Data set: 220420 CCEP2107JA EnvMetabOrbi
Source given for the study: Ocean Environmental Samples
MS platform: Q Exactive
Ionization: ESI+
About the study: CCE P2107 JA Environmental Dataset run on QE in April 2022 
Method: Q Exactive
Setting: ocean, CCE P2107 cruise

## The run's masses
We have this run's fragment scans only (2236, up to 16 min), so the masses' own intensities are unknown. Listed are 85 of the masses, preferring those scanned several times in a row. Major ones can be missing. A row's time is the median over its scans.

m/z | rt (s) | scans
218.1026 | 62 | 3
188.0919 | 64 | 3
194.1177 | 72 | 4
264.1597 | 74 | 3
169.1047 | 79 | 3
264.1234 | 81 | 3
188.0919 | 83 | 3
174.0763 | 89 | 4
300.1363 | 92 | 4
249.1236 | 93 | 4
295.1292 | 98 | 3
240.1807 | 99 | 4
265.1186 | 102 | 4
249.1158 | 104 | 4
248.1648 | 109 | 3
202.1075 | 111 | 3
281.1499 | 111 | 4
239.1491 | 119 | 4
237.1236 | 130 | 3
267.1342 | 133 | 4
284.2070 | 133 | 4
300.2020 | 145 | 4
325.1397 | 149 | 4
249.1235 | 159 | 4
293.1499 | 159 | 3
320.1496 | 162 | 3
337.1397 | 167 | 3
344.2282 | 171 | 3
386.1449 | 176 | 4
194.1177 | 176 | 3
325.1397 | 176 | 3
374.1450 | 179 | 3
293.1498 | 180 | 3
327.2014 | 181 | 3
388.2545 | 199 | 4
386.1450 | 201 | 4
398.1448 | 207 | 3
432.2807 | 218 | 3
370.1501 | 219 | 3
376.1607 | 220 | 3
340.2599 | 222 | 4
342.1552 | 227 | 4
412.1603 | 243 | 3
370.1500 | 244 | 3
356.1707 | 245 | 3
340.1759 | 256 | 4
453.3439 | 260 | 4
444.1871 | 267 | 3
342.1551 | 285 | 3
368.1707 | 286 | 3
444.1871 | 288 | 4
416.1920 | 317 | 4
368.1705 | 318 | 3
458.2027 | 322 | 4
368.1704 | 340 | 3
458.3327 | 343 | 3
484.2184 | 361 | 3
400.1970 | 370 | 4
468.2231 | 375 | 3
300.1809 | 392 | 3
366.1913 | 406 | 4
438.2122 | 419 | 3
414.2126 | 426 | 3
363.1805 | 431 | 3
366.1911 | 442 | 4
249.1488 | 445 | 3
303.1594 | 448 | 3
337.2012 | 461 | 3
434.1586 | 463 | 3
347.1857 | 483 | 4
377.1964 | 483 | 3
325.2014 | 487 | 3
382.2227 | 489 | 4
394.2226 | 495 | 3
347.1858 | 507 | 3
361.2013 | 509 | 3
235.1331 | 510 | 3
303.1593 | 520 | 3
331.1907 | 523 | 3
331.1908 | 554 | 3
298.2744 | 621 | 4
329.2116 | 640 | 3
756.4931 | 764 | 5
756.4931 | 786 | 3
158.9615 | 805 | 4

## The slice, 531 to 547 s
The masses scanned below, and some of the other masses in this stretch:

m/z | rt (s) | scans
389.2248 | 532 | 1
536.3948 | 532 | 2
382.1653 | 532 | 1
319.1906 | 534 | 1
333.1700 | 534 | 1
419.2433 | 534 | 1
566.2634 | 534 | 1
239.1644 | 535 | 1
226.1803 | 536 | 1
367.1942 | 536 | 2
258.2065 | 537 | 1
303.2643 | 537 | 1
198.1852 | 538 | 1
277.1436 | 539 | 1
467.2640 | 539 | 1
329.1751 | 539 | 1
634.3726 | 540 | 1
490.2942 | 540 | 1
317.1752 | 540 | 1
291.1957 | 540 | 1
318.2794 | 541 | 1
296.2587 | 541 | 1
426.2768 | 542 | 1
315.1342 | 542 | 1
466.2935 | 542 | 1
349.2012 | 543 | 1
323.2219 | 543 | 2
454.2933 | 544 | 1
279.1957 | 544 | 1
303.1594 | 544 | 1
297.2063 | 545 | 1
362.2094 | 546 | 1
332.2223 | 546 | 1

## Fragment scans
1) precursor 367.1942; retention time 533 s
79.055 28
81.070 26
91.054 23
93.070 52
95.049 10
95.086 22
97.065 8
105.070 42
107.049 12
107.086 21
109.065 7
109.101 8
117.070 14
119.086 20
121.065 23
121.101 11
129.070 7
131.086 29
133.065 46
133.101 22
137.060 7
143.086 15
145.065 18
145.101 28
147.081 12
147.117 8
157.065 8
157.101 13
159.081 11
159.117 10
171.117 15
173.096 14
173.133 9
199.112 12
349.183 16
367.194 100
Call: Formula only (level 4): C20H30O4S, [M+H]+.
Peak assignments:
- 367.194: precursor
- 349.183: C20H29O3S+ loss of H2O
- 199.112: C14H15O+
- 173.133: C13H17+
- 173.096: C12H13O+
- 171.117: C13H15+
- 159.117: C12H15+
- 159.081: C11H11O+
- 157.101: C12H13+
- 157.065: C11H9O+
- 147.117: C11H15+
- 147.081: C10H11O+
- 145.065: C10H9O+
- 143.086: C11H11+
- 137.060: C8H9O2+
- 133.065: C9H9O+
- 131.086: C10H11+
- 129.070: C10H9+
- 121.101: C9H13+
- 121.065: C8H9O+
- 119.086: C9H11+
- 117.070: C9H9+
- 109.101: C8H13+
- 109.065: C7H9O+
- 107.086: C8H11+
- 107.049: C7H7O+
- 105.070: C8H9+
- 97.065: C6H9O+
- 95.086: C7H11+
- 95.049: C6H7O+
- 93.070: C7H9+
- 91.054: C7H7+
- 81.070: C6H9+
- 79.055: C6H7+

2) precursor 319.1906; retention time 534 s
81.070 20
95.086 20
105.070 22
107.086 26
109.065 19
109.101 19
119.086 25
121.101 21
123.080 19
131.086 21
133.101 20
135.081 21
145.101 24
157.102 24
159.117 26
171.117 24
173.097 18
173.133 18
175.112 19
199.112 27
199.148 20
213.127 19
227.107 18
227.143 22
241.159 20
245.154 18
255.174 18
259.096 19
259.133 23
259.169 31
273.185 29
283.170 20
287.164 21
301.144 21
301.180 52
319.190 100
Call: Level 3: related to the [M+H]+ ion of parthenolide, C=C1C(=O)OC2C1CCC(C)=CCCC1(C)OC21, with +C4H6O (+70.0419 Da). Ion C19H27O4+, neutral C19H26O4. Treat the relationship as a lead only.
Peak assignments:
- 319.190: precursor
- 301.180: C19H25O3+ loss of H2O
- 283.170: C19H23O2+ loss of 2 H2O
- 273.185: C18H25O2+ loss of CH2O2
- 259.169: C17H23O2+ loss of C2H4O2
- 259.133: C16H19O3+ loss of C3H8O
- 255.174: C18H23O+ loss of CH2O2 + H2O
- 245.154: C16H21O2+ loss of C3H6O2
- 241.159: C17H21O+ loss of C2H6O3
- 227.143: C16H19O+ loss of C3H8O3
- 213.127: C15H17O+
- 199.112: C14H15O+
- 175.112: C12H15O+
- 173.097: C12H13O+
- 171.117: C13H15+
- 159.117: C12H15+
- 157.102: C12H13+
- 131.086: C10H11+
- 123.080: C8H11O+
- 121.101: C9H13+
- 119.086: C9H11+
- 109.101: C8H13+
- 109.065: C7H9O+
- 107.086: C8H11+
- 105.070: C8H9+
- 95.086: C7H11+
- 81.070: C6H9+

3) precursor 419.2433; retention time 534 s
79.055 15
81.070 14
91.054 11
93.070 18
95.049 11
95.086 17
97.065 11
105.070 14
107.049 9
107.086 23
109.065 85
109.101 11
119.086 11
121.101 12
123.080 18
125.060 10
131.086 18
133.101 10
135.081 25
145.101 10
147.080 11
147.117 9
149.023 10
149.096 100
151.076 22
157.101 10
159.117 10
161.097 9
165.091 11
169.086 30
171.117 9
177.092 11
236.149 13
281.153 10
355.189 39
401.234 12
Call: The ion is C24H35O6+.
Peak assignments:
- 177.092: C11H13O2+
- 171.117: C13H15+
- 169.086: C9H13O3+
- 165.091: C10H13O2+
- 161.097: C11H13O+
- 159.117: C12H15+
- 157.101: C12H13+
- 151.076: C9H11O2+
- 149.096: C10H13O+
- 149.023: C8H5O3+
- 147.117: C11H15+
- 147.080: C10H11O+
- 135.081: C9H11O+
- 131.086: C10H11+
- 125.060: C7H9O2+
- 123.080: C8H11O+
- 121.101: C9H13+
- 119.086: C9H11+
- 109.101: C8H13+
- 109.065: C7H9O+
- 107.086: C8H11+
- 107.049: C7H7O+
- 105.070: C8H9+
- 97.065: C6H9O+
- 95.086: C7H11+
- 95.049: C6H7O+
- 93.070: C7H9+
- 91.054: C7H7+
- 81.070: C6H9+
- 79.055: C6H7+

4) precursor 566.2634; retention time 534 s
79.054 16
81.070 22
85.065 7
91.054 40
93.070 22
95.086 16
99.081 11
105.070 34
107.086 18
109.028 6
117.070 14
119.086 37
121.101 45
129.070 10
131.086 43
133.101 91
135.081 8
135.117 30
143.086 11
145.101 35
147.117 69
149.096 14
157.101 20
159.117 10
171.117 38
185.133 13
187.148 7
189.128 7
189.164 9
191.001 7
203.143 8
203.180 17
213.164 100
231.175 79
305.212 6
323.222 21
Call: A weak lead: SQMG 16:4, C25H40O11S, [M+NH4]+.
Peak assignments:
- 323.222: C19H31O4+
- 305.212: C19H29O3+
- 231.175: C16H23O+
- 213.164: C16H21+
- 203.180: C15H23+
- 203.143: C14H19O+
- 191.001: C6H7O5S+
- 189.164: C14H21+
- 189.128: C13H17O+
- 187.148: C14H19+
- 185.133: C14H17+
- 171.117: C13H15+
- 159.117: C12H15+
- 157.101: C12H13+
- 149.096: C10H13O+
- 147.117: C11H15+
- 143.086: C11H11+
- 135.117: C10H15+
- 135.081: C9H11O+
- 131.086: C10H11+
- 129.070: C10H9+
- 121.101: C9H13+
- 119.086: C9H11+
- 117.070: C9H9+
- 109.028: C6H5O2+
- 107.086: C8H11+
- 105.070: C8H9+
- 99.081: C6H11O+
- 95.086: C7H11+
- 93.070: C7H9+
- 91.054: C7H7+
- 85.065: C5H9O+
- 81.070: C6H9+
- 79.054: C6H7+

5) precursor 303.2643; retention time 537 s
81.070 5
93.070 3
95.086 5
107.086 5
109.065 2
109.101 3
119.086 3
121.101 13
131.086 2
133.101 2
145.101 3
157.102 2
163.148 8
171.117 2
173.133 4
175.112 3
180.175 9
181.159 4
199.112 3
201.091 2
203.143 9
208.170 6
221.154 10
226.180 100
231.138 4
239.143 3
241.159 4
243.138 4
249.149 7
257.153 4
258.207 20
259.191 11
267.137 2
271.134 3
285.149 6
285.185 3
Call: Tentative composition C16H35N2O3+.
Peak assignments:
- 258.207: C14H28NO3+ loss of C2H7N
- 226.180: C13H24NO2+
- 208.170: C13H22NO+
- 163.148: C12H19+
- 121.101: C9H13+
- 107.086: C8H11+
- 95.086: C7H11+
- 81.070: C6H9+

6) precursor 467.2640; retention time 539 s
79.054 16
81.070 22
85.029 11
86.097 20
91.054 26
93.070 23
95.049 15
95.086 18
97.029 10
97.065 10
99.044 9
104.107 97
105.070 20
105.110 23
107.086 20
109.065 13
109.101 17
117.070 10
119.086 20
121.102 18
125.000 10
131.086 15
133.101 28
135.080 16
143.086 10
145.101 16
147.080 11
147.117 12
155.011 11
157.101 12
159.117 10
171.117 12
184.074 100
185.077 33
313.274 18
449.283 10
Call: By mass alone: 171.117 C13H15+, 159.117 C12H15+, 157.101 C12H13+, 147.117 C11H15+, 143.086 C11H11+, 135.080 C9H11O+, 131.086 C10H11+, 121.102 C9H13+, 119.086 C9H11+, 117.070 C9H9+, 109.101 C8H13+, 109.065 C7H9O+, 107.086 C8H11+, 105.070 C8H9+, 104.107 C5H14NO+, 99.044 C5H7O2+, 97.065 C6H9O+, 97.029 C5H5O2+, 95.086 C7H11+, 95.049 C6H7O+, 93.070 C7H9+, 91.054 C7H7+, 86.097 C5H12N+, 85.029 C4H5O2+, 81.070 C6H9+, 79.054 C6H7+. Often a marker: 104.107 (choline), 91.054 (benzyl or tropylium); isomers are possible.

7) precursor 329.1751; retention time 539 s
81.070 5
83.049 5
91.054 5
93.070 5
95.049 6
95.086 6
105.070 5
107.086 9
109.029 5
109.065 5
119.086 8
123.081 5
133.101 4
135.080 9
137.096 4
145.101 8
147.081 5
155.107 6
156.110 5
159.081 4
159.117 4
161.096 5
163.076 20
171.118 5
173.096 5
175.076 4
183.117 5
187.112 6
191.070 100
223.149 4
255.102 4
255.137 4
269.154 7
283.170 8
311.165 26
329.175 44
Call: The ion is C20H25O4+.
Peak assignments:
- 329.175: precursor
- 311.165: C20H23O3+ loss of H2O
- 283.170: C19H23O2+ loss of CH2O2
- 269.154: C18H21O2+ loss of C2H4O2
- 255.102: C16H15O3+ loss of C4H10O
- 223.149: C17H19+
- 191.070: C11H11O3+
- 187.112: C13H15O+
- 183.117: C14H15+
- 175.076: C11H11O2+
- 173.096: C12H13O+
- 171.118: C13H15+
- 163.076: C10H11O2+
- 161.096: C11H13O+
- 159.117: C12H15+
- 159.081: C11H11O+
- 155.107: C9H15O2+
- 147.081: C10H11O+
- 137.096: C9H13O+
- 135.080: C9H11O+
- 123.081: C8H11O+
- 119.086: C9H11+
- 109.065: C7H9O+
- 109.029: C6H5O2+
- 107.086: C8H11+
- 105.070: C8H9+
- 95.086: C7H11+
- 95.049: C6H7O+
- 93.070: C7H9+
- 91.054: C7H7+
- 83.049: C5H7O+
- 81.070: C6H9+

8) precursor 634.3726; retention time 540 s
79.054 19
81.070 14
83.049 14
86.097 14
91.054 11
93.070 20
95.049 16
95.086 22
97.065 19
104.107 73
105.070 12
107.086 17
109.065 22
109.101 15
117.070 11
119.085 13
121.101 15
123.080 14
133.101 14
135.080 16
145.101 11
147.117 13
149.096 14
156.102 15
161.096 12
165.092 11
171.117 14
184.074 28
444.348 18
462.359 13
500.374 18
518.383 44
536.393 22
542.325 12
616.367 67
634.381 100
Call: By mass alone: 171.117 C13H15+, 165.092 C10H13O2+, 161.096 C11H13O+, 156.102 C8H14NO2+, 149.096 C10H13O+, 147.117 C11H15+, 135.080 C9H11O+, 123.080 C8H11O+, 121.101 C9H13+, 119.085 C9H11+, 117.070 C9H9+, 109.101 C8H13+, 109.065 C7H9O+, 107.086 C8H11+, 105.070 C8H9+, 104.107 C5H14NO+, 97.065 C6H9O+, 95.086 C7H11+, 95.049 C6H7O+, 93.070 C7H9+, 91.054 C7H7+, 86.097 C5H12N+, 83.049 C5H7O+, 81.070 C6H9+, 79.054 C6H7+. Often a marker: 104.107 (choline), 91.054 (benzyl or tropylium); isomers are possible.

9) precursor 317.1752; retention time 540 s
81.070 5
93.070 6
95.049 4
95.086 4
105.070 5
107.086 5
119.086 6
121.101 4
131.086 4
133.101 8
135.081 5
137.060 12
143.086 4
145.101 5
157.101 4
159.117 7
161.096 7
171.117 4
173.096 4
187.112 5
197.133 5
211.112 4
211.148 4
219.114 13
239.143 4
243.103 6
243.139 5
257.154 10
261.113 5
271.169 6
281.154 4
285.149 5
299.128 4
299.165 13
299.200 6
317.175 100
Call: The ion is C19H25O4+.
Peak assignments:
- 317.175: precursor
- 299.165: C19H23O3+ loss of H2O
- 285.149: C18H21O3+ loss of CH4O
- 281.154: C19H21O2+ loss of 2 H2O
- 271.169: C18H23O2+ loss of CH2O2
- 261.113: C15H17O4+ loss of C4H8
- 257.154: C17H21O2+ loss of C2H4O2
- 243.139: C16H19O2+ loss of C3H6O2
- 239.143: C17H19O+ loss of C2H6O3
- 211.148: C16H19+
- 211.112: C15H15O+
- 197.133: C15H17+
- 187.112: C13H15O+
- 173.096: C12H13O+
- 171.117: C13H15+
- 161.096: C11H13O+
- 159.117: C12H15+
- 157.101: C12H13+
- 143.086: C11H11+
- 137.060: C8H9O2+
- 135.081: C9H11O+
- 131.086: C10H11+
- 121.101: C9H13+
- 119.086: C9H11+
- 107.086: C8H11+
- 105.070: C8H9+
- 95.086: C7H11+
- 95.049: C6H7O+
- 93.070: C7H9+
- 81.070: C6H9+

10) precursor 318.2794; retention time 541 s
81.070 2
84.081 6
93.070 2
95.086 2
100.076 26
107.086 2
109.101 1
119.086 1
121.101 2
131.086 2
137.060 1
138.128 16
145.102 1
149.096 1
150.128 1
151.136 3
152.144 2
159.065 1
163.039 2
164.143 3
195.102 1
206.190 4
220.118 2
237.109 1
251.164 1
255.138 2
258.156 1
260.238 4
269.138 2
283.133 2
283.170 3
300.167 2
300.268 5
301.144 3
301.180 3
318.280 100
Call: The ion is C21H36NO+.
Peak assignments:
- 318.280: precursor
- 300.268: C21H34N+ loss of H2O
- 260.238: C18H30N+ loss of C3H6O
- 206.190: C14H24N+
- 164.143: C11H18N+
- 152.144: C10H18N+
- 150.128: C10H16N+
- 149.096: C10H13O+
- 138.128: C9H16N+
- 131.086: C10H11+
- 121.101: C9H13+
- 119.086: C9H11+
- 109.101: C8H13+
- 107.086: C8H11+
- 100.076: C5H10NO+
- 95.086: C7H11+
- 93.070: C7H9+
- 84.081: C5H10N+
- 81.070: C6H9+

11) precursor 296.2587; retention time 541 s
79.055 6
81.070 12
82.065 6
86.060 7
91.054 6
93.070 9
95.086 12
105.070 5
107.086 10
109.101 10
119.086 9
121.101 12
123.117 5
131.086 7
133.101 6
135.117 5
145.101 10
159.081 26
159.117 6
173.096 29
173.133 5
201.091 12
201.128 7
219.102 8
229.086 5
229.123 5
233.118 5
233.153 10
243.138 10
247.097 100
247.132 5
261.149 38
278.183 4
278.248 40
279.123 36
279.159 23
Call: Ion C18H34NO2+, likely [M+H]+ of C18H33NO2; structure open. Some main peaks are unassigned, so the spectrum may be mixed.

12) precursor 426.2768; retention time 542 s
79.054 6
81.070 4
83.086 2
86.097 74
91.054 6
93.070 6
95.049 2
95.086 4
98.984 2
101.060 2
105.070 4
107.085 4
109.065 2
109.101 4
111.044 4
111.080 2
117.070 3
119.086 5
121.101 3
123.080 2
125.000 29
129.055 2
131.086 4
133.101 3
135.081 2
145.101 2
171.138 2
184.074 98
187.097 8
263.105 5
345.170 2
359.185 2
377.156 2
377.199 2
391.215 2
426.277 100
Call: Tentative composition C23H41NO4P+.
Peak assignments:
- 426.277: precursor
- 184.074: C5H15NO4P+
- 125.000: C2H6O4P+
- 119.086: C9H11+
- 105.070: C8H9+
- 95.086: C7H11+
- 93.070: C7H9+
- 91.054: C7H7+
- 86.097: C5H12N+
- 81.070: C6H9+
- 79.054: C6H7+

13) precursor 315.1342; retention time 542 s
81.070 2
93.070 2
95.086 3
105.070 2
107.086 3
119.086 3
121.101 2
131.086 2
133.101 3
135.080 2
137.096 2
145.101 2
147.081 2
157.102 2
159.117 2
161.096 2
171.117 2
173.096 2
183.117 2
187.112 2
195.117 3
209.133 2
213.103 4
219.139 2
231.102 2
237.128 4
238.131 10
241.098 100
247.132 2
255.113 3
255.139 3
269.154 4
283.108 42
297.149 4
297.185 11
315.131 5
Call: Ion C17H19N2O4+, likely [M+H]+ of C17H18N2O4; structure open.
Peak assignments:
- 315.131: precursor
- 283.108: C16H15N2O3+ loss of CH4O
- 241.098: C14H13N2O2+ loss of C3H6O2

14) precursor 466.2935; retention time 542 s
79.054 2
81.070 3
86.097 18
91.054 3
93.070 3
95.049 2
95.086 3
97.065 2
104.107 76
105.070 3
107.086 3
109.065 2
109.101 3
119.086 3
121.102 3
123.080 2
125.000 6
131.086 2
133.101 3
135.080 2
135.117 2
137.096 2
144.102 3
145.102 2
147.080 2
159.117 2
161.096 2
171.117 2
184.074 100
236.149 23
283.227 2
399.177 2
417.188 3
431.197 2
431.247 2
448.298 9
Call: Lipid: LPC 14:1 (C22H44NO7P, [M+H]+). Double-bond position and branching are not determined.
Peak assignments:
- 184.074: C5H15NO4P+
- 125.000: C2H6O4P+
- 104.107: C5H14NO+
- 86.097: C5H12N+

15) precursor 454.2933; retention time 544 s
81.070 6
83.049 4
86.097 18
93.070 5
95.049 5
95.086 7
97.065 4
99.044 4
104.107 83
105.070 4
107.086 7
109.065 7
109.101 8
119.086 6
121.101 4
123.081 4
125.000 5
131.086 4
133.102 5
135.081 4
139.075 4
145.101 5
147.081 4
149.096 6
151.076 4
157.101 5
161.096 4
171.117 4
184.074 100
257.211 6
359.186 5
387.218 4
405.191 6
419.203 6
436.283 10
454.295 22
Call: LPC 13:0, C21H44NO7P, [M+H]+; lysophosphatidylcholine by its class-specific fragments. The spectrum gives chain length, not branching or attachment site.
Peak assignments:
- 454.295: precursor
- 436.283: C21H43NO6P+ loss of H2O
- 257.211: C15H29O3+
- 184.074: C5H15NO4P+
- 157.101: C12H13+
- 151.076: C9H11O2+
- 149.096: C10H13O+
- 139.075: C8H11O2+
- 135.081: C9H11O+
- 125.000: C2H6O4P+
- 123.081: C8H11O+
- 121.101: C9H13+
- 119.086: C9H11+
- 109.101: C8H13+
- 109.065: C7H9O+
- 107.086: C8H11+
- 105.070: C8H9+
- 104.107: C5H14NO+
- 99.044: C5H7O2+
- 95.086: C7H11+
- 95.049: C6H7O+
- 93.070: C7H9+
- 86.097: C5H12N+
- 83.049: C5H7O+
- 81.070: C6H9+

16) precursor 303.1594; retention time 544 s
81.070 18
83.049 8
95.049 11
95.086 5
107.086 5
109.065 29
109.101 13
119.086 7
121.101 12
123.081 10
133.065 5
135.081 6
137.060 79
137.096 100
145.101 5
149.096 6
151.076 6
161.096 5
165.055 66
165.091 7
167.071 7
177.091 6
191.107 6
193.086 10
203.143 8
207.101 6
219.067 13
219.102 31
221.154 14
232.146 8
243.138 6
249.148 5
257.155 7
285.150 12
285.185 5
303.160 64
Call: The ion is C18H23O4+.
Peak assignments:
- 303.160: precursor
- 285.150: C18H21O3+ loss of H2O
- 257.155: C17H21O2+ loss of CH2O2
- 249.148: C15H21O3+ loss of C3H2O
- 243.138: C16H19O2+ loss of C2H4O2
- 221.154: C14H21O2+ loss of C4H2O2
- 219.102: C13H15O3+ loss of C5H8O
- 207.101: C12H15O3+ loss of C6H8O
- 203.143: C14H19O+
- 193.086: C11H13O3+
- 191.107: C12H15O2+
- 177.091: C11H13O2+
- 167.071: C9H11O3+
- 165.091: C10H13O2+
- 165.055: C9H9O3+
- 161.096: C11H13O+
- 151.076: C9H11O2+
- 149.096: C10H13O+
- 137.096: C9H13O+
- 137.060: C8H9O2+
- 135.081: C9H11O+
- 133.065: C9H9O+
- 123.081: C8H11O+
- 121.101: C9H13+
- 119.086: C9H11+
- 109.101: C8H13+
- 109.065: C7H9O+
- 107.086: C8H11+
- 95.086: C7H11+
- 95.049: C6H7O+
- 83.049: C5H7O+
- 81.070: C6H9+

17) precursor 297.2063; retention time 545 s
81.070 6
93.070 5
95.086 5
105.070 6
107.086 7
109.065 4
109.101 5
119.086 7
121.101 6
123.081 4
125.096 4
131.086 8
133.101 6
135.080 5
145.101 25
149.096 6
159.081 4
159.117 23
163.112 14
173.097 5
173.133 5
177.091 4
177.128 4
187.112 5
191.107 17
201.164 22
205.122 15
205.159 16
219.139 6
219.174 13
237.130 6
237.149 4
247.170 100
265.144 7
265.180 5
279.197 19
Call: The ion is C17H29O4+.
Peak assignments:
- 265.180: C16H25O3+ loss of CH4O
- 247.170: C16H23O2+
- 219.174: C15H23O+ loss of C2H6O3
- 219.139: C14H19O2+
- 205.159: C14H21O+ loss of C3H8O3
- 201.164: C15H21+
- 163.112: C11H15O+
- 159.117: C12H15+
- 149.096: C10H13O+
- 135.080: C9H11O+
- 131.086: C10H11+
- 123.081: C8H11O+
- 121.101: C9H13+
- 119.086: C9H11+
- 109.101: C8H13+
- 107.086: C8H11+
- 105.070: C8H9+
- 95.086: C7H11+
- 93.070: C7H9+
- 81.070: C6H9+

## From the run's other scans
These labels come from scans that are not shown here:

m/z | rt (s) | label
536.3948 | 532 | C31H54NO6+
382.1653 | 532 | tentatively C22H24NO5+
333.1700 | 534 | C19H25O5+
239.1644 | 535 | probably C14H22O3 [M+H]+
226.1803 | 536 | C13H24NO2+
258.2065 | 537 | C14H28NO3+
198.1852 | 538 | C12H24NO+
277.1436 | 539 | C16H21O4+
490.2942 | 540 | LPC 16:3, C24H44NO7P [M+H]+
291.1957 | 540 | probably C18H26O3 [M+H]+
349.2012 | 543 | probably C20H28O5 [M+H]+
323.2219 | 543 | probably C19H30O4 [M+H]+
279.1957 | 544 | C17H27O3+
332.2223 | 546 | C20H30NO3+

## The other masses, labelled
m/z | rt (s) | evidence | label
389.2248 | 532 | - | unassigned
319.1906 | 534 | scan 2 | probably C19H26O4 [M+H]+
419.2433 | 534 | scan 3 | C24H35O6+
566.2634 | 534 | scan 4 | tentatively SQMG 16:4, C25H40O11S [M+NH4]+
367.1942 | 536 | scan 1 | probably C20H30O4S [M+H]+
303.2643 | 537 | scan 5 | tentatively C16H35N2O3+
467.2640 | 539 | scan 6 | unassigned
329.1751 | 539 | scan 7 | C20H25O4+
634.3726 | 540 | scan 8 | unassigned
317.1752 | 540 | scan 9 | C19H25O4+
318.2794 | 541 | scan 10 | C21H36NO+
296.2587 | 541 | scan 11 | probably C18H33NO2 [M+H]+ (the spectrum may be mixed)
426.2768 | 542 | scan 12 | tentatively C23H41NO4P+
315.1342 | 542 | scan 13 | probably C17H18N2O4 [M+H]+
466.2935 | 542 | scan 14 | LPC 14:1, C22H44NO7P [M+H]+
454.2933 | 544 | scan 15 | LPC 13:0, C21H44NO7P [M+H]+
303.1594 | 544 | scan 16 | C18H23O4+
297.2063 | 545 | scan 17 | C17H29O4+
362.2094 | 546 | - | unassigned